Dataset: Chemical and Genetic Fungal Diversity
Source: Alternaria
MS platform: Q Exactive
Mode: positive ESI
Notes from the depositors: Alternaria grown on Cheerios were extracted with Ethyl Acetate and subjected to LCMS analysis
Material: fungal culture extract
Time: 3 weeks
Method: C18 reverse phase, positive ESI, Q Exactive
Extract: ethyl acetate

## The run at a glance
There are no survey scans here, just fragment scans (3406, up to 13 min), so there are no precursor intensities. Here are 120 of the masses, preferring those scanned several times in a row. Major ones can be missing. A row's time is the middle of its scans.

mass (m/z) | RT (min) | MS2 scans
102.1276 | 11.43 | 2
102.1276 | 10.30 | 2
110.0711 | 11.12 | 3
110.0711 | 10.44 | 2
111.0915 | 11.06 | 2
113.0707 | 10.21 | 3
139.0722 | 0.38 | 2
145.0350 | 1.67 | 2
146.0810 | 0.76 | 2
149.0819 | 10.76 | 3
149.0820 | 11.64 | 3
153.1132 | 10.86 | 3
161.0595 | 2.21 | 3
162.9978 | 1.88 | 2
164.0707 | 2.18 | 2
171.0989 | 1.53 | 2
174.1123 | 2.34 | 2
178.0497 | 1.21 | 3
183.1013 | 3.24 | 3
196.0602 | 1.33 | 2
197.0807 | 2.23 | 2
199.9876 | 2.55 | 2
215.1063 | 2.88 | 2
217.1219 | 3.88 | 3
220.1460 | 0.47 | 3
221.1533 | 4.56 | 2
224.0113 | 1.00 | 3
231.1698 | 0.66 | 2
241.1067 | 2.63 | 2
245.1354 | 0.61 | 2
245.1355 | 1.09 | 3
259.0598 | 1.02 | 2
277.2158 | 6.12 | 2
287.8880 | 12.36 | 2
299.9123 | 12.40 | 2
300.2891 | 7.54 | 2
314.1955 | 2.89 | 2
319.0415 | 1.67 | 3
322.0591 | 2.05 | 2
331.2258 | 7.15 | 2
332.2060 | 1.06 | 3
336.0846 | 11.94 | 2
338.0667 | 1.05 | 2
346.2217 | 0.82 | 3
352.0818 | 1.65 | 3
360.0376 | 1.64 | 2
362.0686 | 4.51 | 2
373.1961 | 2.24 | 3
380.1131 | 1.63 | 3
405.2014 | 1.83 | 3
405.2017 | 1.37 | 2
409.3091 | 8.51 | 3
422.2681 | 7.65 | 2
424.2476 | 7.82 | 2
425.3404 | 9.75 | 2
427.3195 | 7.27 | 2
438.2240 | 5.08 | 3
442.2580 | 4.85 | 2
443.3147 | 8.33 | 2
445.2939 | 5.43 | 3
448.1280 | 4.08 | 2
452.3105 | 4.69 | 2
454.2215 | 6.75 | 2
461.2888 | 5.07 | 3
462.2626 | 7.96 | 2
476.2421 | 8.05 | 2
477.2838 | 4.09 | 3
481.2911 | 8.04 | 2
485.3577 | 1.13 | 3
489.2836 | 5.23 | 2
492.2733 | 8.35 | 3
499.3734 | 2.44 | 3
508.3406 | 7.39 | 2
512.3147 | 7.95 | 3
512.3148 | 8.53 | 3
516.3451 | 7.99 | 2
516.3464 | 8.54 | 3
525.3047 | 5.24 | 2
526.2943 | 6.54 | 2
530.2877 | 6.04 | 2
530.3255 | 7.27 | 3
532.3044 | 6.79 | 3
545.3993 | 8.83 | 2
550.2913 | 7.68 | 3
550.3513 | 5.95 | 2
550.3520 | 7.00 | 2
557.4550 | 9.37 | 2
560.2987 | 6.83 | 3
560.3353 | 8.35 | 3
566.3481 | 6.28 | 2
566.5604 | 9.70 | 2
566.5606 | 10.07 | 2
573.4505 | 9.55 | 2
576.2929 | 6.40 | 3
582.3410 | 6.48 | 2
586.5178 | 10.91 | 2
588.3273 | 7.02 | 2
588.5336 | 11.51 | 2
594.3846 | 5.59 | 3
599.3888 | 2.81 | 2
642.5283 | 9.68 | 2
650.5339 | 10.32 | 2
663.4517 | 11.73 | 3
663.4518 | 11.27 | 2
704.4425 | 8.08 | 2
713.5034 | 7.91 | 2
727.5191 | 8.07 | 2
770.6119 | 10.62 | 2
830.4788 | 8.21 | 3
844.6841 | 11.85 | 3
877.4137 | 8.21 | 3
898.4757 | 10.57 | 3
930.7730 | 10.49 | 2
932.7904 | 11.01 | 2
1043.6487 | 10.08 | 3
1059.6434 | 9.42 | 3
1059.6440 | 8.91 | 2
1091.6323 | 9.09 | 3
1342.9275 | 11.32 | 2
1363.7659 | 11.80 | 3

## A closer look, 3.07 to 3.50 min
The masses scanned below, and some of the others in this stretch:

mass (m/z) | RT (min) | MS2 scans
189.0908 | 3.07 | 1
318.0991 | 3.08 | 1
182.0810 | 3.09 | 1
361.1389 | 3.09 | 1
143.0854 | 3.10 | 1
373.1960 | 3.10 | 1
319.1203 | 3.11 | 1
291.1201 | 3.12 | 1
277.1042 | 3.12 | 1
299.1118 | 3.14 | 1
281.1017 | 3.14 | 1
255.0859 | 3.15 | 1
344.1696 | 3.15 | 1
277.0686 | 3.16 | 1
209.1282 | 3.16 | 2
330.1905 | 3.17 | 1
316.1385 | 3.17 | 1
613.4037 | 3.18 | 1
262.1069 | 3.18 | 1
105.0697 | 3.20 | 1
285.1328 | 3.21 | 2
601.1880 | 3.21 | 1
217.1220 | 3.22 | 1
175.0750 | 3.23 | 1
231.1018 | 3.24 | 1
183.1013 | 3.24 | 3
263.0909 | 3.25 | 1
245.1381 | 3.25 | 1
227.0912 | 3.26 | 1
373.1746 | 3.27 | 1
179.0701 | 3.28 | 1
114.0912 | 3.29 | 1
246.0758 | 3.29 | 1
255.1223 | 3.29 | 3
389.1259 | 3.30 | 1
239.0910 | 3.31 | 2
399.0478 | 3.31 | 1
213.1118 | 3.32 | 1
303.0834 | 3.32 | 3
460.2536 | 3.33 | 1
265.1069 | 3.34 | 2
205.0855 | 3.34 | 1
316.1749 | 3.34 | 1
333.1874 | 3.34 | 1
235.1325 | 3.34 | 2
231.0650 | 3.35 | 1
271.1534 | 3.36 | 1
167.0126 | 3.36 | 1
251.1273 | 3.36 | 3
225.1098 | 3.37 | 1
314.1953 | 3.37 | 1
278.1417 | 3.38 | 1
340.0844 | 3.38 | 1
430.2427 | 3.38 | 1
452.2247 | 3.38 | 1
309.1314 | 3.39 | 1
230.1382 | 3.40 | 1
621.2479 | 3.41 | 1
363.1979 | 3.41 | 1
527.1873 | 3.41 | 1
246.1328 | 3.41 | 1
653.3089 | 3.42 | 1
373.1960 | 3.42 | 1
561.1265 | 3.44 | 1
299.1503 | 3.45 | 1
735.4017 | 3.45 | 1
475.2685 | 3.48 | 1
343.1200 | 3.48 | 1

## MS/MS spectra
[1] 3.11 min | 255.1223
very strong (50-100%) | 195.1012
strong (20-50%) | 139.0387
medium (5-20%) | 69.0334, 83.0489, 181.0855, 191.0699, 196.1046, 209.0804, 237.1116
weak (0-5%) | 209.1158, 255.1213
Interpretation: C13H19O5+; most likely C13H18O5 as [M+H]+. No structure assigned.
Peak formulas, by exact mass: 255.1213: precursor | 237.1116: C13H17O4+ (loss of H2O) | 209.0804: C11H13O4+ (loss of C2H6O) | 195.1012: C11H15O3+ (loss of C2H4O2) | 191.0699: C11H11O3+ | 181.0855: C10H13O3+ (loss of C3H6O2) | 139.0387: C7H7O3+ | 83.0489: C5H7O+ | 69.0334: C4H5O+

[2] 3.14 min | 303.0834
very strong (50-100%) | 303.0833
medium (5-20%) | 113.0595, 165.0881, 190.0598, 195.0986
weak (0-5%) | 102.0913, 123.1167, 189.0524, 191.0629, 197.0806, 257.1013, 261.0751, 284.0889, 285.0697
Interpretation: Best ion formula, uncertain: C14H16NaO6+.
Peak formulas, by exact mass: 303.0833: precursor | 261.0751: C14H13O5+ | 197.0806: C10H13O4+ | 190.0598: C9H11NaO3+• | 189.0524: C9H10NaO3+ | 113.0595: C6H9O2+

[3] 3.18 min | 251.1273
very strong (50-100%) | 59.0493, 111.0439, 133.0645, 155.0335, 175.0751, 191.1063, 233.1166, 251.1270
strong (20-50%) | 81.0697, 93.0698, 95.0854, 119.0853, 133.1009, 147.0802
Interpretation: Composition C14H19O4+; not identified further.
Peak formulas, by exact mass: 251.1270: precursor | 233.1166: C14H17O3+ (loss of H2O) | 191.1063: C12H15O2+ (loss of C2H4O2) | 175.0751: C11H11O2+ (loss of C3H8O2) | 155.0335: C7H7O4+ (loss of C7H12) | 147.0802: C10H11O+ | 133.1009: C10H13+ | 133.0645: C9H9O+ | 119.0853: C9H11+ | 111.0439: C6H7O2+ | 95.0854: C7H11+ | 93.0698: C7H9+ | 81.0697: C6H9+ | 59.0493: C3H7O+

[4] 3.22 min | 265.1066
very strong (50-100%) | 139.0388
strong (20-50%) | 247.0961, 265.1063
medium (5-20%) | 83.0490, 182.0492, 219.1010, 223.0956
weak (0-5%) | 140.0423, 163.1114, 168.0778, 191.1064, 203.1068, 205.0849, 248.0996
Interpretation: Composition C14H17O5+; not identified further.
Peak formulas, by exact mass: 265.1063: precursor | 247.0961: C14H15O4+ (loss of H2O) | 223.0956: C12H15O4+ (loss of C2H2O) | 219.1010: C13H15O3+ (loss of CH2O2) | 203.1068: C13H15O2+ (loss of CH2O3) | 191.1064: C12H15O2+ (loss of C2H2O3) | 163.1114: C11H15O+ | 139.0388: C7H7O3+ | 83.0490: C5H7O+

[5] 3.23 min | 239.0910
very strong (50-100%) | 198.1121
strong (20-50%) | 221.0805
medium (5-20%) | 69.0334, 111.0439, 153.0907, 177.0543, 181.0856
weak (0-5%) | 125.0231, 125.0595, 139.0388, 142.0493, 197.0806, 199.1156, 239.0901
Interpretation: C12H15O5+; most likely C12H14O5 as [M+H]+. No structure assigned. Much of the strong signal is not assigned to this ion.

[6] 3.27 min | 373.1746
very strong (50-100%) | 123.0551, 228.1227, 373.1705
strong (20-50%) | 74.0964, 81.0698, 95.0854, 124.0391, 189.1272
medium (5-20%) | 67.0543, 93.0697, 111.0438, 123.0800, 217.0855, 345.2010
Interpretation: Tentative formulas, best first: C20H25N2O5+ 0.62. If right, neutral C20H24N2O5, [M+H]+. Under C20H25N2O5+: fragment formulas: 228.1227 C11H18NO4+, 217.0855 C13H13O3+, 189.1272 C13H17O+, 124.0391 C6H6NO2+, 123.0800 C8H11O+, 123.0551 C6H7N2O+, 111.0438 C6H7O2+, 95.0854 C7H11+, 93.0697 C7H9+, 81.0698 C6H9+, 74.0964 C4H12N+, 67.0543 C5H7+.

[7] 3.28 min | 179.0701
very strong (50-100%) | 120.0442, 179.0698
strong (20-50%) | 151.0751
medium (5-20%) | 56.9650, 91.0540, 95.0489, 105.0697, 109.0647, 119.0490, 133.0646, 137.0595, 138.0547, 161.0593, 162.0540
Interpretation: Composition C10H11O3+; not identified further. May be an in-source fragment.

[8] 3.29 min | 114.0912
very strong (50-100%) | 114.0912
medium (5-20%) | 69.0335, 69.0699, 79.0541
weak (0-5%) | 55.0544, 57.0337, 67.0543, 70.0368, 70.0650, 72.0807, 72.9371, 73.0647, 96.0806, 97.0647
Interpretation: Composition C6H12NO+; not identified further.
Peak formulas, by exact mass: 114.0912: precursor | 97.0647: C6H9O+ (loss of NH3) | 96.0806: C6H10N+ (loss of H2O) | 79.0541: C6H7+ (loss of H2O + NH3) | 73.0647: C4H9O+ (loss of C2H3N) | 72.0807: C4H10N+ (loss of C2H2O) | 70.0650: C4H8N+ (loss of C2H4O) | 69.0699: C5H9+ (loss of CH3NO) | 69.0335: C4H5O+ (loss of C2H7N) | 67.0543: C5H7+ (loss of CH5NO) | 57.0337: C3H5O+ (loss of C3H7N) | 55.0544: C4H7+ (loss of C2H5NO)

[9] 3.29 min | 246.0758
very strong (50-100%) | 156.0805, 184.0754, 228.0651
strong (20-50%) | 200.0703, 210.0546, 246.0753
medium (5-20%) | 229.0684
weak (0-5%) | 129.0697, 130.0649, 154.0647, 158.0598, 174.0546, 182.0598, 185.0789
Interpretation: Best formula C13H11NO4 as [M+H]+; not identified further.
Peak formulas, by exact mass: 246.0753: precursor | 228.0651: C13H10NO3+ (loss of H2O) | 210.0546: C13H8NO2+ (loss of 2 H2O) | 200.0703: C12H10NO2+ (loss of CH2O2) | 184.0754: C12H10NO+ (loss of CH2O3) | 156.0805: C11H10N+ (loss of C2H2O4) | 154.0647: C11H8N+ (loss of C2H4O4) | 130.0649: C9H8N+ | 129.0697: C10H9+

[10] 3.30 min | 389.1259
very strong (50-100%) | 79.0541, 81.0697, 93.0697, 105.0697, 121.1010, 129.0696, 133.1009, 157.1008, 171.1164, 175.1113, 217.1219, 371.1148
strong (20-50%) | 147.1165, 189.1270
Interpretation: Losses from the precursor: H2O to 371.1148. Tentative formulas, best first: C17H25O8S+ 0.89. If right, neutral C17H24O8S, [M+H]+. Under C17H25O8S+: fragment formulas: 371.1148 C17H23O7S+, 217.1219 C14H17O2+, 189.1270 C13H17O+, 175.1113 C12H15O+, 171.1164 C13H15+, 157.1008 C12H13+, 147.1165 C11H15+, 133.1009 C10H13+, 129.0696 C10H9+, 105.0697 C8H9+, 93.0697 C7H9+, 81.0697 C6H9+, 79.0541 C6H7+.

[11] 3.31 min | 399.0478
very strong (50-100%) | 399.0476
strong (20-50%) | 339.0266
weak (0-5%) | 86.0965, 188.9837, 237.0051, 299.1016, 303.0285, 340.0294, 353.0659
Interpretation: Best ion formula, uncertain: C15H18Cl2N2NaO5+. This ion alone may not settle the call.
Peak formulas, by exact mass: 399.0476: precursor | 339.0266: C13H14Cl2N2NaO3+ (loss of C2H4O2) | 303.0285: C12H13Cl2N2O3+ (loss of C3H5NaO2)

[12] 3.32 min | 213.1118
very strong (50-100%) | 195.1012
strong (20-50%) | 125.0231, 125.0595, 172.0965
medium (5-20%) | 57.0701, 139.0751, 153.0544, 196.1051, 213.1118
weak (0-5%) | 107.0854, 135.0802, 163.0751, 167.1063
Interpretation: C11H17O4+; most likely C11H16O4 as [M+H]+. No structure assigned.
Peak formulas, by exact mass: 213.1118: precursor | 195.1012: C11H15O3+ (loss of H2O) | 153.0544: C8H9O3+ (loss of C3H8O) | 139.0751: C8H11O2+ (loss of C3H6O2) | 135.0802: C9H11O+ (loss of C2H6O3) | 125.0595: C7H9O2+ (loss of C4H8O2) | 125.0231: C6H5O3+ (loss of C5H12O) | 57.0701: C4H9+

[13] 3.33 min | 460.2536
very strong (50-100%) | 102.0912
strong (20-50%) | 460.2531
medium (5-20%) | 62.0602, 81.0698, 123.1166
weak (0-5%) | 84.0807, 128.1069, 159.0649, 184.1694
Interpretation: Best ion formula, uncertain: C22H38NO9+. This scan alone may not settle the call.
Peak formulas, by exact mass: 460.2531: precursor | 159.0649: C7H11O4+ | 128.1069: C7H14NO+ | 123.1166: C9H15+ | 102.0912: C5H12NO+ | 84.0807: C5H10N+ | 81.0698: C6H9+ | 62.0602: C2H8NO+
Candidates for C22H37NO9 [M+H]+, with the chance of each: COC(=O)CCC(=O)OCCOC(=O)CCC(=O)OCCN1C(C)(C)CC(O)CC1(C)C (in silico) (11%) | not listed (89%)

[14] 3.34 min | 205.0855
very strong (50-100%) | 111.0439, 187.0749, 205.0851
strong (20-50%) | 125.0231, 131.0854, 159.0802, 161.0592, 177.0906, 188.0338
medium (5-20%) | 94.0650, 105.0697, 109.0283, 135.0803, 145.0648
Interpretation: Composition C12H13O3+; not identified further. May be an in-source fragment.
Peak formulas, by exact mass: 205.0851: precursor | 187.0749: C12H11O2+ (loss of H2O) | 177.0906: C11H13O2+ (loss of CO) | 161.0592: C10H9O2+ (loss of C2H4O) | 159.0802: C11H11O+ (loss of CH2O2) | 145.0648: C10H9O+ (loss of C2H4O2) | 135.0803: C9H11O+ (loss of C3H2O2) | 131.0854: C10H11+ (loss of C2H2O3) | 125.0231: C6H5O3+ (loss of C6H8) | 111.0439: C6H7O2+ (loss of C6H6O) | 109.0283: C6H5O2+ (loss of C6H8O) | 105.0697: C8H9+

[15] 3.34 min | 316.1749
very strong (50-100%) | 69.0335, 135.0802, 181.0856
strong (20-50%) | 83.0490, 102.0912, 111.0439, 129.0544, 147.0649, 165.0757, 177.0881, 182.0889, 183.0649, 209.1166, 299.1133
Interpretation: Composition C15H26NO6+; not identified further.
Peak formulas, by exact mass: 209.1166: C12H17O3+ | 183.0649: C9H11O4+ | 181.0856: C10H13O3+ | 165.0757: C6H13O5+ | 147.0649: C6H11O4+ | 135.0802: C9H11O+ | 129.0544: C6H9O3+ | 111.0439: C6H7O2+ | 83.0490: C5H7O+ | 69.0335: C4H5O+

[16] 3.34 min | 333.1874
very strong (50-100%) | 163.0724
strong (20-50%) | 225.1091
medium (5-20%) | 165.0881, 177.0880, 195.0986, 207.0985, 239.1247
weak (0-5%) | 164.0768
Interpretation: C12H25N6O5+; most likely C12H24N6O5 as [M+H]+. No structure assigned.
Peak formulas, by exact mass: 239.1247: C9H15N6O2+ | 177.0880: C7H9N6+ | 165.0881: C6H9N6+ | 163.0724: C6H7N6+
Candidates for C12H24N6O5 [M+H]+, with the chance of each: COCN(COC)c1nc(NCO)nc(N(COC)COC)n1 (47%) | COCNc1nc(N(CO)COC)nc(N(COC)COC)n1 (30%) | not listed (23%)

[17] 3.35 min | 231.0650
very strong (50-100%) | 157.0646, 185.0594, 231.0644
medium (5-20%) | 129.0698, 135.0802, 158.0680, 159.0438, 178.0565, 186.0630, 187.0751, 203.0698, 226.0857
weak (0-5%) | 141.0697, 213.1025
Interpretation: Composition C13H11O4+; not identified further.
Peak formulas, by exact mass: 231.0644: precursor | 203.0698: C12H11O3+ (loss of CO) | 187.0751: C12H11O2+ (loss of CO2) | 185.0594: C12H9O2+ (loss of CH2O2) | 159.0438: C10H7O2+ (loss of C3H4O2) | 157.0646: C11H9O+ (loss of C2H2O3) | 129.0698: C10H9+

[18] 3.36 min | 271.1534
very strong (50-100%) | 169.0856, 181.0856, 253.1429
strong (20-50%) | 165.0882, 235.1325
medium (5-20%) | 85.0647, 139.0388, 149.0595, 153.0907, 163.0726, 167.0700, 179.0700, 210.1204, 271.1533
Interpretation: C14H23O5+; most likely C14H22O5 as [M+H]+. No structure assigned.
Peak formulas, by exact mass: 271.1533: precursor | 253.1429: C14H21O4+ (loss of H2O) | 235.1325: C14H19O3+ (loss of 2 H2O) | 181.0856: C10H13O3+ (loss of C4H10O2) | 169.0856: C9H13O3+ | 167.0700: C9H11O3+ | 153.0907: C9H13O2+ | 149.0595: C9H9O2+ | 139.0388: C7H7O3+ | 85.0647: C5H9O+

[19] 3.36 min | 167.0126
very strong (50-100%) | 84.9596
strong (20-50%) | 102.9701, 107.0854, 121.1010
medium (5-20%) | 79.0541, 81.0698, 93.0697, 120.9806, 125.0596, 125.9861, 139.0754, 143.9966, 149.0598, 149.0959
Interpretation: Likely inorganic or metal-containing ion. This scan alone may not settle the call.

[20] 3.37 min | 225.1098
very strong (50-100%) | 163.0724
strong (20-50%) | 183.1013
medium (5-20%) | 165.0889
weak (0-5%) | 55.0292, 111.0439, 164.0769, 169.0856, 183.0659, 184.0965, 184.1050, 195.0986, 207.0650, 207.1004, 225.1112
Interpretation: Losses from the precursor: C2H4O2 to 165.0889. Tentative formulas, best first: C10H18NaO4+ 0.10.

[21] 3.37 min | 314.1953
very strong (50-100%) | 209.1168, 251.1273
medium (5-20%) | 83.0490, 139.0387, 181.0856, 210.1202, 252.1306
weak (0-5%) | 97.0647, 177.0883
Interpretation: C16H28NO5+; most likely C16H24O5 as [M+NH4]+. No structure assigned.
Peak formulas, by exact mass: 251.1273: C14H19O4+ | 209.1168: C12H17O3+ | 181.0856: C10H13O3+ | 139.0387: C7H7O3+ | 97.0647: C6H9O+ | 83.0490: C5H7O+

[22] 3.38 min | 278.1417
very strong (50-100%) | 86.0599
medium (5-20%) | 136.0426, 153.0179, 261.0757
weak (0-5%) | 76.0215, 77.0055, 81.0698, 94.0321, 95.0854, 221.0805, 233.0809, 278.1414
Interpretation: Fragments with one fitting formula: 86.0599 C4H8NO+. Tentative formulas, best first: C12H24NO4S+ 0.43.

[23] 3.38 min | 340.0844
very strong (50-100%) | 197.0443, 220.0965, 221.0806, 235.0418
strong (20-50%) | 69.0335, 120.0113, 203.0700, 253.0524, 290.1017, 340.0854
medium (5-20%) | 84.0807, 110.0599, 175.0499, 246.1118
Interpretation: C15H18NO6S+; most likely C15H17NO6S as [M+H]+. No structure assigned.
Peak formulas, by exact mass: 340.0854: precursor | 290.1017: C15H16NO5+ (loss of H2OS) | 253.0524: C12H13O4S+ (loss of C3H5NO2) | 246.1118: C14H16NO3+ (loss of CH2O3S) | 235.0418: C12H11O3S+ | 221.0806: C12H13O4+ | 220.0965: C12H14NO3+ | 203.0700: C12H11O3+ | 197.0443: C9H9O5+ | 120.0113: C3H6NO2S+ | 110.0599: C6H8NO+ | 84.0807: C5H10N+ | 69.0335: C4H5O+

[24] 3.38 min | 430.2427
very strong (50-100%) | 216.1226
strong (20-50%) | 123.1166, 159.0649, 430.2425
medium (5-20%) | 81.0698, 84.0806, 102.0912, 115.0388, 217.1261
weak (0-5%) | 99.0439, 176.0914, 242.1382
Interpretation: Likely COC(=O)CCC(=O)OCCN1C(C)(C)CC(OC(=O)CCC(=O)OC)CC1(C)C (C21H35NO8, [M+H]+).
Peak formulas, by exact mass: 430.2425: precursor | 242.1382: C12H20NO4+ | 216.1226: C10H18NO4+ | 176.0914: C7H14NO4+ | 159.0649: C7H11O4+ | 123.1166: C9H15+ | 115.0388: C5H7O3+ | 102.0912: C5H12NO+ | 84.0806: C5H10N+ tetrahydropyridinium (piperidine type) | 81.0698: C6H9+
Candidates for C21H35NO8 [M+H]+, with the chance of each: COC(=O)CCC(=O)OCCN1C(C)(C)CC(OC(=O)CCC(=O)OC)CC1(C)C (78%) | not listed (22%)

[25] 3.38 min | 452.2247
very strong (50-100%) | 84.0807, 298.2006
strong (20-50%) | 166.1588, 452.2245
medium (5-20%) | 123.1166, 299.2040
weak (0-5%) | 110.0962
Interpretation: Elutes with scan 24, and the two masses fit one molecule, C21H35NO8, as [M+H]+ there and [M+Na]+ here. Tentatively COC(=O)CCC(=O)OCCN1C(C)(C)CC(OC(=O)CCC(=O)OC)CC1(C)C (C21H35NO8, [M+Na]+).
Peak formulas, by exact mass: 452.2245: precursor | 298.2006: C16H28NO4+ | 166.1588: C11H20N+ | 123.1166: C9H15+ | 110.0962: C7H12N+ | 84.0807: C5H10N+
Candidates for C21H35NO8 [M+Na]+, with the chance of each: COC(=O)CCC(=O)OCCN1C(C)(C)CC(OC(=O)CCC(=O)OC)CC1(C)C (52%) | not listed (48%)

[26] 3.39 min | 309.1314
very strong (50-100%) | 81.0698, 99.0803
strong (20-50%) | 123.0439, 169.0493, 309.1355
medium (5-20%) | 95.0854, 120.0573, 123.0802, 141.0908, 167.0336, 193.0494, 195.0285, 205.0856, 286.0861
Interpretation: Tentatively 11-Hydroxycurvularin, CC1CCCC(O)CC(=O)c2c(O)cc(O)cc2CC(=O)O1 (C16H20O6, [M+H]+).
Peak formulas, by exact mass: 309.1355: precursor | 205.0856: C12H13O3+ | 195.0285: C9H7O5+ | 193.0494: C10H9O4+ | 169.0493: C8H9O4+ | 167.0336: C8H7O4+ | 141.0908: C8H13O2+ | 123.0802: C8H11O+ | 123.0439: C7H7O2+ | 120.0573: C8H8O+• | 99.0803: C6H11O+ | 95.0854: C7H11+ | 81.0698: C6H9+
Candidates for C16H20O6 [M+H]+, with the chance of each: 11-Hydroxycurvularin, CC1CCCC(O)CC(=O)c2c(O)cc(O)cc2CC(=O)O1 (66%) | Curvulone C, CC1CCCC(CC(=O)c2c(O)cc(O)cc2CC(=O)O)O1 (9%) | Sumalactone D, CC(O)C1CCCCC(=O)c2c(O)cc(O)cc2CC(=O)O1 (4%) | not listed (21%)

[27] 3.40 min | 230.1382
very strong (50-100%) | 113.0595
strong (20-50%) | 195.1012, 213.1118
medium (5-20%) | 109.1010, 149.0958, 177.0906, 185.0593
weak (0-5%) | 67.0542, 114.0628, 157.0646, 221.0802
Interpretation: Composition C11H20NO4+; not identified further.
Peak formulas, by exact mass: 213.1118: C11H17O4+ (loss of NH3) | 195.1012: C11H15O3+ (loss of H2O + NH3) | 177.0906: C11H13O2+ (loss of 2 H2O + NH3) | 149.0958: C10H13O+ | 113.0595: C6H9O2+ | 109.1010: C8H13+ | 67.0542: C5H7+

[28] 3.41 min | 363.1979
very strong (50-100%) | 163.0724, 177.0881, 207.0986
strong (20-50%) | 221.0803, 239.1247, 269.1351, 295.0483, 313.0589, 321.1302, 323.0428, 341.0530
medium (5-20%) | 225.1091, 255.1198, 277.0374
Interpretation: Composition C13H27N6O6+; not identified further. This scan alone may not settle the call.

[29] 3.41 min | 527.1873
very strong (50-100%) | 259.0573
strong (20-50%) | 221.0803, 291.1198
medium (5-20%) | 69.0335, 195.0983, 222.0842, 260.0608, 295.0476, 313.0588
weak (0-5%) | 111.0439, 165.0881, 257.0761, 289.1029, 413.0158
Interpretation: Best ion formula, uncertain: C26H32NaO10+.
Peak formulas, by exact mass: 291.1198: C14H20NaO5+ | 259.0573: C12H12NaO5+ | 221.0803: C12H13O4+ | 195.0983: C9H16NaO3+ | 165.0881: C8H14NaO2+ | 111.0439: C6H7O2+ | 69.0335: C4H5O+

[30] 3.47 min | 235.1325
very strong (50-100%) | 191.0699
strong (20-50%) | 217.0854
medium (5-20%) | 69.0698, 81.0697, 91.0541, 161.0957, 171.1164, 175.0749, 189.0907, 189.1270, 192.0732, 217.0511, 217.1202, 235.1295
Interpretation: Composition C14H19O3+; not identified further.
Peak formulas, by exact mass: 191.0699: C11H11O3+ (loss of C3H8) | 189.1270: C13H17O+ (loss of CH2O2) | 189.0907: C12H13O2+ (loss of C2H6O) | 175.0749: C11H11O2+ (loss of C3H8O) | 171.1164: C13H15+ (loss of CH2O2 + H2O) | 161.0957: C11H13O+ (loss of C3H6O2) | 91.0541: C7H7+ | 81.0697: C6H9+ | 69.0698: C5H9+

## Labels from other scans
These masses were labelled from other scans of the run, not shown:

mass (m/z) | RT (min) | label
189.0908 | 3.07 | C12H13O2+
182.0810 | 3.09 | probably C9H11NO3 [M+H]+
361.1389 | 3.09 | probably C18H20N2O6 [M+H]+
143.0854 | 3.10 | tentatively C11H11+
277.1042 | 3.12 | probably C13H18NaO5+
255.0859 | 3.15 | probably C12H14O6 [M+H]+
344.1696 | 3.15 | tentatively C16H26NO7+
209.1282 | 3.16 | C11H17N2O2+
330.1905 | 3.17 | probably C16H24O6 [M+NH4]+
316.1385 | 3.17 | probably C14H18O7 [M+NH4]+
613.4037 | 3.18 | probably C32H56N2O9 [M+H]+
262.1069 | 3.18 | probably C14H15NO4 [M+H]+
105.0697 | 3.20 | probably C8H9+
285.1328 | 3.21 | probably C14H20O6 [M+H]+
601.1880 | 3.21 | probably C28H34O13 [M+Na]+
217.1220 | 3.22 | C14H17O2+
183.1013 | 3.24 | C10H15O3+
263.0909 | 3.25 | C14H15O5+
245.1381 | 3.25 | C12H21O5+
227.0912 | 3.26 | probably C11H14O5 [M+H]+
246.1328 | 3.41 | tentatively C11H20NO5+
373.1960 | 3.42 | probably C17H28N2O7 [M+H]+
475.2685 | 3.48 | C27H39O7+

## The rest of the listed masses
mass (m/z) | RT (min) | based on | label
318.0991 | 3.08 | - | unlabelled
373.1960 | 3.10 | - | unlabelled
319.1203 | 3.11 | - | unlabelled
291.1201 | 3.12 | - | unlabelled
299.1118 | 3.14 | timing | probably [M+H]+ of the molecule that gives 316.1385 (C14H18O7)
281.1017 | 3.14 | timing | probably [M+H-H2O]+ of the molecule that gives 316.1385 (C14H18O7)
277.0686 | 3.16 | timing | probably [M+Na]+ of the molecule that gives 255.0859 (C12H14O6)
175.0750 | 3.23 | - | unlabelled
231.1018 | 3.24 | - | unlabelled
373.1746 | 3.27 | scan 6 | unlabelled
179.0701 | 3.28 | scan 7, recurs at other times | probably C10H11O3+ (perhaps background, or a peak's tail)
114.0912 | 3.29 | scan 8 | C6H12NO+
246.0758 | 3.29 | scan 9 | probably C13H11NO4 [M+H]+
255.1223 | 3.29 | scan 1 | probably C13H18O5 [M+H]+
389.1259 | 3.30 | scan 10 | unlabelled
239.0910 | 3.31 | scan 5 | probably C12H14O5 [M+H]+ (the spectrum may be mixed)
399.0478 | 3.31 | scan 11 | tentatively C15H18Cl2N2NaO5+
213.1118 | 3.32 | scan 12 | probably C11H16O4 [M+H]+
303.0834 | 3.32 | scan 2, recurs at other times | tentatively C14H16NaO6+ (perhaps background, or a peak's tail)
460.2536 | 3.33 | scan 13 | tentatively C22H38NO9+
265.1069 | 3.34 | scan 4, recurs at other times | C14H17O5+ (perhaps background, or a peak's tail)
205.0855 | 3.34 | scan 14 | C12H13O3+
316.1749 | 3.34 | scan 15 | C15H26NO6+
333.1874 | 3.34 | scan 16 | probably C12H24N6O5 [M+H]+
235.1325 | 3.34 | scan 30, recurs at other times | C14H19O3+ (perhaps background, or a peak's tail)
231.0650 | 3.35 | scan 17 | C13H11O4+
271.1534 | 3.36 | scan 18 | probably C14H22O5 [M+H]+
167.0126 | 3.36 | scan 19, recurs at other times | probably an inorganic or metal-containing ion (perhaps background, or a peak's tail)
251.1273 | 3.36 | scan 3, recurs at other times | C14H19O4+ (perhaps background, or a peak's tail)
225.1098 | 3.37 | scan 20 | unlabelled
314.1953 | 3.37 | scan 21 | probably C16H24O5 [M+NH4]+
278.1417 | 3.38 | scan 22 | unlabelled
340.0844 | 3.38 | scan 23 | probably C15H17NO6S [M+H]+
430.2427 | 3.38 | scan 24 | likely COC(=O)CCC(=O)OCCN1C(C)(C)CC(OC(=O)CCC(=O)OC)CC1(C)C, C21H35NO8 [M+H]+, usually a lab contaminant
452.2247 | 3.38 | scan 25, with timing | probably [M+Na]+ of the molecule that gives 430.2427 (C21H35NO8), usually a lab contaminant
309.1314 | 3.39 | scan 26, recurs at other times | tentatively 11-Hydroxycurvularin, C16H20O6 [M+H]+ (perhaps background, or a peak's tail)
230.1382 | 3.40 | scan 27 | C11H20NO4+
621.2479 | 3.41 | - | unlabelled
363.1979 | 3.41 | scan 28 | probably C13H27N6O6+
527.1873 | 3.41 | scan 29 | tentatively C26H32NaO10+
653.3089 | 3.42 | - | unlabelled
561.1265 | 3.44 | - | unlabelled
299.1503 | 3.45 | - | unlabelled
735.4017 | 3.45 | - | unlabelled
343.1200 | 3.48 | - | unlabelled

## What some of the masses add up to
- At 3.15 min, 2 masses probably come from one molecule, C12H14O6: 255.0859 [M+H]+ and 277.0686 [M+Na]+.
- At 3.17 min, 3 masses probably come from one molecule, C14H18O7: 316.1385 [M+NH4]+, 299.1118 [M+H]+ and 281.1017 [M+H-H2O]+.
- At 3.38 min, 2 masses probably come from one molecule, likely COC(=O)CCC(=O)OCCN1C(C)(C)CC(OC(=O)CCC(=O)OC)CC1(C)C (C21H35NO8), usually a lab contaminant: 430.2427 [M+H]+ and 452.2247 [M+Na]+.